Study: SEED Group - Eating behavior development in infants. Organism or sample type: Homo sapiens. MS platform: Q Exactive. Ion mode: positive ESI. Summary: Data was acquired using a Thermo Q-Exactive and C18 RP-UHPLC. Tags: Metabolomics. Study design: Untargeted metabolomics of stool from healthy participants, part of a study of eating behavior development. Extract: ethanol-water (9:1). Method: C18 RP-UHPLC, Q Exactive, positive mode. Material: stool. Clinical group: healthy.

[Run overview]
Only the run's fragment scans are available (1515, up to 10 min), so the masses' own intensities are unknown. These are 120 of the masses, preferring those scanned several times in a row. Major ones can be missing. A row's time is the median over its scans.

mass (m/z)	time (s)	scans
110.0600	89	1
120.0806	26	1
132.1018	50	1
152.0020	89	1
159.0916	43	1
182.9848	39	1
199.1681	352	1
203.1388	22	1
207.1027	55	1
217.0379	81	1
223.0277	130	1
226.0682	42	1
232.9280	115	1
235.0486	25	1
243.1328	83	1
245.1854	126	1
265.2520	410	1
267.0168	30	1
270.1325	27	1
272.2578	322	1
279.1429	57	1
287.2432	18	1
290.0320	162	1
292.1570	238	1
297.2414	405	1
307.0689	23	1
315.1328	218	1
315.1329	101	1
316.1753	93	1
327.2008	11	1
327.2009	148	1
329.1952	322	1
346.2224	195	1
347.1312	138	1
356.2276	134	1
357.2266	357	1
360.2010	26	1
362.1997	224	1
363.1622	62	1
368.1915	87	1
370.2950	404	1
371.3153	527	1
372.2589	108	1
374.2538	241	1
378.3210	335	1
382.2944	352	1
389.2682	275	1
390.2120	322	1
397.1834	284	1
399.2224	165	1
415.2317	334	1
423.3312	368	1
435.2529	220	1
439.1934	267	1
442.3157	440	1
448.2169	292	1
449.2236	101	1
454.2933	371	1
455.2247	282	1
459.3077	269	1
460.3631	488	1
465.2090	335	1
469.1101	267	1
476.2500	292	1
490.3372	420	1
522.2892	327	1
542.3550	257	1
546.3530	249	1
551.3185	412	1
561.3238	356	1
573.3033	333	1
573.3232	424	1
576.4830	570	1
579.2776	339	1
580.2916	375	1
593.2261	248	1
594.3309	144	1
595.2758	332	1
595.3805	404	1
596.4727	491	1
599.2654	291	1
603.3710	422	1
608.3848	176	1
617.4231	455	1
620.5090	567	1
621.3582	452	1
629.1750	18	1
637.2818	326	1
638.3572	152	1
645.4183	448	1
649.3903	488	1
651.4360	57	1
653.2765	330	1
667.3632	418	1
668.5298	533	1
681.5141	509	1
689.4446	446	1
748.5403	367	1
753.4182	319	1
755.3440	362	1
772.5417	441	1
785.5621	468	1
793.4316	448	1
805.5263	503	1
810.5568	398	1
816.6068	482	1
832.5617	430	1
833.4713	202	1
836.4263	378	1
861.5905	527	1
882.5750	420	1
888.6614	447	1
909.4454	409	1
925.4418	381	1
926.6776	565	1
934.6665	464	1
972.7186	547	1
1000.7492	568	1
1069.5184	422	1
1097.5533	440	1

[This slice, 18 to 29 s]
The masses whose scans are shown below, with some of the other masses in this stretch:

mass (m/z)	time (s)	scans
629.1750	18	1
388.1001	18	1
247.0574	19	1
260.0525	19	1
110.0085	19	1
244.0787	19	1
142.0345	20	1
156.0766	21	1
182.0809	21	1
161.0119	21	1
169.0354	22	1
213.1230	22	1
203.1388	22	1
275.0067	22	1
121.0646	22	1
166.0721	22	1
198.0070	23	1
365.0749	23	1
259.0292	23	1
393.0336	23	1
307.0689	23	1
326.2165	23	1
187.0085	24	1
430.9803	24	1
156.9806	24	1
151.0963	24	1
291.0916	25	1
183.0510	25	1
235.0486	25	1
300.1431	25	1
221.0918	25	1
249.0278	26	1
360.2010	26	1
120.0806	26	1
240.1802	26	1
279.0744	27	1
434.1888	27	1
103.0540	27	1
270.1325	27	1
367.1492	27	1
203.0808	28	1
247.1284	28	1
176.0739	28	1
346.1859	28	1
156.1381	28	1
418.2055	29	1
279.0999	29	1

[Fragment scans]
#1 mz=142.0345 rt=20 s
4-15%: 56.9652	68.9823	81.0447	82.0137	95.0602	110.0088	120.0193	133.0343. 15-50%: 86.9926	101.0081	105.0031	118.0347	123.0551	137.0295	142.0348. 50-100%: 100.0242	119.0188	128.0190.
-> Losses from the precursor: C2H2O to 100.0242, C2H4O2 to 82.0137.

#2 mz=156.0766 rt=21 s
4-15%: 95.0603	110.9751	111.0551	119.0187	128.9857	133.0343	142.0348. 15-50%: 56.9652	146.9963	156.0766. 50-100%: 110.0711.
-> [M+H]+ of C6H9N3O2; best candidate, uncertain: histidine, NC(Cc1c[nH]cn1)C(=O)O. Confidence 0.58.
Ranked candidates for C6H9N3O2 [M+H]+:
- histidine, NC(Cc1c[nH]cn1)C(=O)O: 58%
- Cc1ncc(N)n1CC(=O)O (in silico): 7%
- 3-Imidazolyl-alanine, NC(Cc1ncc[nH]1)C(=O)O: 4%
- other: 31%
Assigned peaks:
- 95.0603 C5H7N2+ (loss of CH3NO2)
- 110.0711 C5H8N3+ (loss of CH2O2)
- 111.0551 C5H7N2O+ (loss of CH3NO)
- 156.0766 precursor

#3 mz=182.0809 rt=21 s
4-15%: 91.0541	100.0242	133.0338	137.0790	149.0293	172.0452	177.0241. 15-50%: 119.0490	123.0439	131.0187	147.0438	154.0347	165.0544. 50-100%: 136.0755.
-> [M+H]+ of C9H11NO3, probably Tyrosine, NC(Cc1ccc(O)cc1)C(=O)O. Confidence 0.81.
Ranked candidates for C9H11NO3 [M+H]+:
- Tyrosine, NC(Cc1ccc(O)cc1)C(=O)O: 81%
- other: 19%
Assigned peaks:
- 91.0541 C7H7+ benzyl/tropylium
- 119.0490 C8H7O+ (loss of CH5NO2)
- 123.0439 C7H7O2+ (loss of C2H5NO)
- 136.0755 C8H10NO+ tyrosine immonium
- 147.0438 C9H7O2+ (loss of H2O + NH3)
- 165.0544 C9H9O3+ (loss of NH3)

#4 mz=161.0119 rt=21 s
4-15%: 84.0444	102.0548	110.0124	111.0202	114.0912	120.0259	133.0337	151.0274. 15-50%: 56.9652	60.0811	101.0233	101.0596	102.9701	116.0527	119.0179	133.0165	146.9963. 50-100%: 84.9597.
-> Losses from the precursor: CO to 133.0165. Small ions: 84.0444 C4H6NO+.

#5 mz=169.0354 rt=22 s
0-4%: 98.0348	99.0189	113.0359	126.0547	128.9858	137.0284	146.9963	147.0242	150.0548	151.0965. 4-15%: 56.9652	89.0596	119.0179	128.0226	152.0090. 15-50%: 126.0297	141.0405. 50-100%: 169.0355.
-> [M+H]+ of C5H4N4O3; best candidate, uncertain: Uric acid, O=c1[nH]c(=O)c2[nH]c(O)nc2[nH]1. Confidence 0.58.
Ranked candidates for C5H4N4O3 [M+H]+:
- Uric acid, O=c1[nH]c(=O)c2[nH]c(O)nc2[nH]1: 58%
- 2,4-dihydro-1H-pyrazolo[4,3-d]pyrimidine-3,5,7-trione, O=c1[nH]c(=O)c2[nH][nH]c(=O)c2[nH]1: 4%
- other: 38%
Assigned peaks:
- 98.0348 C3H4N3O+ (loss of C2HNO2)
- 99.0189 C3H3N2O2+ (loss of C2H2N2O)
- 126.0297 C4H4N3O2+ (loss of HNCO)
- 128.0226 C4H4N2O3+•
- 141.0405 C4H5N4O2+ (loss of CO)
- 169.0355 precursor

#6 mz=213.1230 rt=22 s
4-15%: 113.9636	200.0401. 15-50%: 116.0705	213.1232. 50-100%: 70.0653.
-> Likely Pro-Pro, O=C(O)C1CCCN1C(=O)C1CCCN1 or a close isomer (C10H16N2O3, [M+H]+). Confidence 0.73. Class: Carboxylic acids and derivatives.
Assigned peaks:
- 70.0653 C4H8N+ (loss of C6H9NO3)
- 116.0705 C5H10NO2+ (loss of C5H7NO)
- 213.1232 precursor

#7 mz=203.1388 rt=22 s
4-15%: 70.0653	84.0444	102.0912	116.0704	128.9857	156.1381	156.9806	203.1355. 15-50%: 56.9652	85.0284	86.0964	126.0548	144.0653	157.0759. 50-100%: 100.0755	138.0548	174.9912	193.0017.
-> Best ion formula, uncertain: C9H19N2O3+. Much of the strong signal is not assigned to this ion.

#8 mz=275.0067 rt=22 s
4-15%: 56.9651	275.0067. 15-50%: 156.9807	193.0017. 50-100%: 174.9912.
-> Likely metal adduct ion. Confidence 0.89.

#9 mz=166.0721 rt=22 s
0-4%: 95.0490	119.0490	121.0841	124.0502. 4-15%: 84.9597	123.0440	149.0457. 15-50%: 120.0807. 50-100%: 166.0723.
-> Best ion formula, uncertain: C6H8N5O+.

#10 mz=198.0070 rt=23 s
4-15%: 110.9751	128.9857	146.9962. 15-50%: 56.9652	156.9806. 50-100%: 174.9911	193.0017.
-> Reads as calcium adduct ion (CaC6H8NO4+). Confidence 0.94.

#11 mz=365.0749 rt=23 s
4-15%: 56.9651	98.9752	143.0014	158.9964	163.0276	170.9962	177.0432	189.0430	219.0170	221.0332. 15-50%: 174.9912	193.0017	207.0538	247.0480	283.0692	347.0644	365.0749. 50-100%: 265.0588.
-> Likely metal adduct ion. Confidence 0.61.

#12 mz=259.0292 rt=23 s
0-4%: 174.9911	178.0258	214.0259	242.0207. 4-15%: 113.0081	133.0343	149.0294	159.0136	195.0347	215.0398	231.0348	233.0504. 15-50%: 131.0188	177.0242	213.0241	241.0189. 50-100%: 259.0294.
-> Losses from the precursor: H2O to 241.0189, CO to 231.0348, CO2 to 215.0398, CH2O2 to 213.0241. Ranked ion formulas (unconfirmed): C10H12ClN2O2S+, score 0.50; C9H12N2O3PS+, score 0.12. The first would be C10H11ClN2O2S as [M+H]+. Under C10H12ClN2O2S+: assigned ions: 241.0189 C10H10ClN2OS+, 231.0348 C9H12ClN2OS+, 215.0398 C9H12ClN2S+, 213.0241 C9H10ClN2S+, 177.0242 C6H10ClN2S+.

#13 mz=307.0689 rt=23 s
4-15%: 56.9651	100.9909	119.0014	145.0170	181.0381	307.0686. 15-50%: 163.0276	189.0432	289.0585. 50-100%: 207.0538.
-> Likely metal adduct ion. Confidence 0.64.

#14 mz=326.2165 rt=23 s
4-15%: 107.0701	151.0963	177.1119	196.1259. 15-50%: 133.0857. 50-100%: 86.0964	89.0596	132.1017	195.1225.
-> Best ion formula, uncertain: C14H32NO7+. Another ion of the same compound would help confirm this. Confidence 0.58.
Assigned peaks:
- 86.0964 C5H12N+
- 89.0596 C4H9O2+
- 107.0701 C4H11O3+
- 132.1017 C6H14NO2+ (loss of C8H18O5)
- 151.0963 C6H15O4+ (loss of C8H17NO3)
- 177.1119 C8H17O4+ (loss of C6H15NO3)
- 195.1225 C8H19O5+ (loss of C6H13NO2)

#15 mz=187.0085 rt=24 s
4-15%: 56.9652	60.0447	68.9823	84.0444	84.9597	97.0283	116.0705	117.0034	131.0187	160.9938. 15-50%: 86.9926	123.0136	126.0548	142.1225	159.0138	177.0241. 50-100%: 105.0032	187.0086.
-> Losses from the precursor: CO to 159.0138.

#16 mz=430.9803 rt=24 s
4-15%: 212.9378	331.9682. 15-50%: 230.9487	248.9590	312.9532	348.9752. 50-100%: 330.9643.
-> Likely inorganic or metal-containing ion. Confidence 0.80.

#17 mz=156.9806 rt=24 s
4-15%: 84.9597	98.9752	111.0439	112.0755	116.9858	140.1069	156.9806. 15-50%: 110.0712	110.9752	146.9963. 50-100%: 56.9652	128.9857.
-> Losses from the precursor: CO to 128.9857, CH2O2 to 110.9752.

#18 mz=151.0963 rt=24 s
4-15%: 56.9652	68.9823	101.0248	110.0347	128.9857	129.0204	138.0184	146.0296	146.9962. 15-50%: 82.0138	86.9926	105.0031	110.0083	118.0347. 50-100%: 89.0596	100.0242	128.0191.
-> The ion is C6H15O4+. Much of the strong signal is not assigned to this ion.

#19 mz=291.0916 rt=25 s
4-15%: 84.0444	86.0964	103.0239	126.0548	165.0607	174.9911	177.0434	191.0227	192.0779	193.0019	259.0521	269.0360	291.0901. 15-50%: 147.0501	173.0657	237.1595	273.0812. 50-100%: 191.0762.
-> Losses from the precursor: H2O to 273.0812. Small ions: 126.0548 C6H8NO2+, 86.0964 C5H12N+, 84.0444 C4H6NO+.

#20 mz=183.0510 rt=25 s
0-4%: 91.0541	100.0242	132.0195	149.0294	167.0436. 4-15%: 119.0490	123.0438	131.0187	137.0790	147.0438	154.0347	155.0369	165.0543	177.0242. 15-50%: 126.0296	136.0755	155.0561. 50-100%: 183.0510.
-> C6H7N4O3+; most likely C6H6N4O3 as [M+H]+. No structure assigned.

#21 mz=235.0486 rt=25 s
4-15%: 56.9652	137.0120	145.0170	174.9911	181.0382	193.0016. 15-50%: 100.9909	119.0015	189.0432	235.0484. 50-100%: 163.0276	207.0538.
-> Likely metal adduct ion. Confidence 0.90.

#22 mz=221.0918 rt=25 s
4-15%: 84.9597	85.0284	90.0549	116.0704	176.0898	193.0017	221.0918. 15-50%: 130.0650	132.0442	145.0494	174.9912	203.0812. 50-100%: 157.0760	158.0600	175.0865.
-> [M+H]+ of C11H12N2O3; best candidate, uncertain: Oxindolylalanine, NC(CC1C(=O)Nc2ccccc21)C(=O)O. Confidence 0.60.
Ranked candidates for C11H12N2O3 [M+H]+:
- Oxindolylalanine, NC(CC1C(=O)Nc2ccccc21)C(=O)O: 60%
- O=C(O)C1CC2c3ccccc3NOC2N1: 4%
- 2-(3-amino-2-oxo-3,4-dihydro-1H-quinolin-4-yl)acetic acid, NC1C(=O)Nc2ccccc2C1CC(=O)O: 4%
- O=C(O)C1CC2(O)c3ccccc3NC2N1: 3%
- other: 29%
Assigned peaks:
- 85.0284 C4H5O2+ (loss of C7H8N2O)
- 90.0549 C3H8NO2+ (loss of C8H5NO)
- 116.0704 C5H10NO2+ (loss of C6H3NO)
- 130.0650 C9H8N+ (loss of C2H5NO3)
- 132.0442 C8H6NO+ (loss of C3H7NO2)
- 157.0760 C10H9N2+ (loss of CH2O2 + H2O)
- 158.0600 C10H8NO+ (loss of CH5NO2)
- 175.0865 C10H11N2O+ (loss of CH2O2)
- 203.0812 C11H11N2O2+ (loss of H2O)
- 221.0918 precursor

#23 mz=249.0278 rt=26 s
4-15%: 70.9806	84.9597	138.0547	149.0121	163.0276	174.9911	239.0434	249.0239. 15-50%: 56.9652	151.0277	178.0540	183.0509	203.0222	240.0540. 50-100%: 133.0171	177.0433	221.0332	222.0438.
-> Reads as calcium adduct ion (CaC8H12NO4Na+). Confidence 0.53.

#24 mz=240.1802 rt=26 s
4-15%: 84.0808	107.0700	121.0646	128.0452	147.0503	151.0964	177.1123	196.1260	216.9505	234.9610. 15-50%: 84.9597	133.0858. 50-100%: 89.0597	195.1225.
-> [M+NH4]+ of C10H22O5, probably 3,6,9,12-Tetraoxatetradecan-1-ol, CCOCCOCCOCCOCCO. Confidence 0.70.
Ranked candidates for C10H22O5 [M+NH4]+:
- 3,6,9,12-Tetraoxatetradecan-1-ol, CCOCCOCCOCCOCCO: 70%
- other: 30%
Assigned peaks:
- 89.0597 C4H9O2+
- 107.0700 C4H11O3+ (loss of C6H15NO2)
- 121.0646 C8H9O+
- 151.0964 C6H15O4+ (loss of C4H11NO)
- 177.1123 C8H17O4+
- 195.1225 C8H19O5+ (loss of C2H7N)

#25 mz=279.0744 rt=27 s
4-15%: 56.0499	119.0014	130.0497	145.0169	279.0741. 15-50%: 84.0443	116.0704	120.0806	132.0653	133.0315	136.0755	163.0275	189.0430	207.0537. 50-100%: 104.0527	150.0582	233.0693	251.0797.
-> Losses from the precursor: CO to 251.0797, CH2O2 to 233.0693. Small ions: 136.0755 C8H10NO+, 132.0653 C5H10NO3+, 130.0497 C5H8NO3+, 120.0806 C8H10N+, 116.0704 C5H10NO2+, 84.0443 C4H6NO+, 56.0499 C3H6N+. Often a marker: 136.0755 (tyrosine immonium), 120.0806 (phenylalanine immonium), 84.0443 (glutamate or glutamine fragment); isomers are possible.

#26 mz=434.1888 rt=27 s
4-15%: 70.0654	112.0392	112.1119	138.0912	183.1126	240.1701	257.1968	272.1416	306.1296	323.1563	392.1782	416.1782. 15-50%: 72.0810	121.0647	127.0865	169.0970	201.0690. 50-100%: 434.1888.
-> C17H32N5O4S2+; most likely C17H31N5O4S2 as [M+H]+. No structure assigned. Confidence 0.86.
Assigned peaks:
- 70.0654 C4H8N+
- 72.0810 C4H10N+
- 112.0392 C5H6NO2+
- 112.1119 C7H14N+
- 121.0647 C8H9O+
- 127.0865 C6H11N2O+
- 138.0912 C8H12NO+
- 169.0970 C8H13N2O2+
- 183.1126 C9H15N2O2+
- 240.1701 C12H22N3O2+ (loss of C5H10N2O2S2)
- 257.1968 C12H25N4O2+ (loss of C5H7NO2S2)
- 272.1416 C12H22N3O2S+ (loss of C5H10N2O2S)
- 306.1296 C12H24N3O2S2+ (loss of C5H8N2O2)
- 323.1563 C12H27N4O2S2+ (loss of C5H5NO2)
- 392.1782 C15H30N5O3S2+ (loss of C2H2O)
- 416.1782 C17H30N5O3S2+ (loss of H2O)
- 434.1888 precursor

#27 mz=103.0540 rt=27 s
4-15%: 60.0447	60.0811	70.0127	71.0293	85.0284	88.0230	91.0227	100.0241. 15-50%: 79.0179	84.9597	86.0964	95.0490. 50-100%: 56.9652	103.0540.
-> No annotation.

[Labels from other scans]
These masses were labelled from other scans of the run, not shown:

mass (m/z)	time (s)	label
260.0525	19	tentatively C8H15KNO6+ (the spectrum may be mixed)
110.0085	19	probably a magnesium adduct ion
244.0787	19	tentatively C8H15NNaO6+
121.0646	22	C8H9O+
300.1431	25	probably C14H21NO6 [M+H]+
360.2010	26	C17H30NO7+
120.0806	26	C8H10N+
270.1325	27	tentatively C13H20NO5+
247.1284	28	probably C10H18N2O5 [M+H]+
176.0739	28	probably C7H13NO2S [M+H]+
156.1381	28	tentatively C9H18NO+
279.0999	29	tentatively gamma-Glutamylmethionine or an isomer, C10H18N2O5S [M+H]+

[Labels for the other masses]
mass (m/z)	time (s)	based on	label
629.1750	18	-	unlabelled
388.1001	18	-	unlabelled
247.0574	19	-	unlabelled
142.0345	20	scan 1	unlabelled
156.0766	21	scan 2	tentatively histidine, C6H9N3O2 [M+H]+
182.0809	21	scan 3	likely Tyrosine, C9H11NO3 [M+H]+
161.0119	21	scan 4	unlabelled
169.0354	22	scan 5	tentatively Uric acid, C5H4N4O3 [M+H]+
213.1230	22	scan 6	likely Pro-Pro or an isomer, C10H16N2O3 [M+H]+
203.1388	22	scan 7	tentatively C9H19N2O3+ (the spectrum may be mixed)
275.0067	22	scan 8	probably a metal adduct ion
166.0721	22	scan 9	tentatively C6H8N5O+
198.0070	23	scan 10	probably a calcium adduct ion
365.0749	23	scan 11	probably a metal adduct ion
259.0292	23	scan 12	unlabelled
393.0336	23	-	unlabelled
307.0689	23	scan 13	probably a metal adduct ion
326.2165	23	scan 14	tentatively C14H32NO7+
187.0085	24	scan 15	unlabelled
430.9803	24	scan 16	probably an inorganic or metal-containing ion
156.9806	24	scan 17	unlabelled
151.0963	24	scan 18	probably C6H15O4+ (the spectrum may be mixed)
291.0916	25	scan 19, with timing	probably [M+2Na-H]+ of the molecule that gives 247.1284 (C10H18N2O5)
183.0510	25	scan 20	probably C6H6N4O3 [M+H]+
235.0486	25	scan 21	probably a metal adduct ion
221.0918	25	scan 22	tentatively Oxindolylalanine, C11H12N2O3 [M+H]+
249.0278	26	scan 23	probably a calcium adduct ion
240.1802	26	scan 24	likely 3,6,9,12-Tetraoxatetradecan-1-ol, C10H22O5 [M+NH4]+, usually a lab contaminant
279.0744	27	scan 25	unlabelled
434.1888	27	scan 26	probably C17H31N5O4S2 [M+H]+
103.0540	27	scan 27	unlabelled
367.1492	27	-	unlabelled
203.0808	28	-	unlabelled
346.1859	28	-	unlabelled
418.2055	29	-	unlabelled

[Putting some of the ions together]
- At 28 s, 2 masses probably come from one molecule, C10H18N2O5: 247.1284 [M+H]+ and 291.0916 [M+2Na-H]+.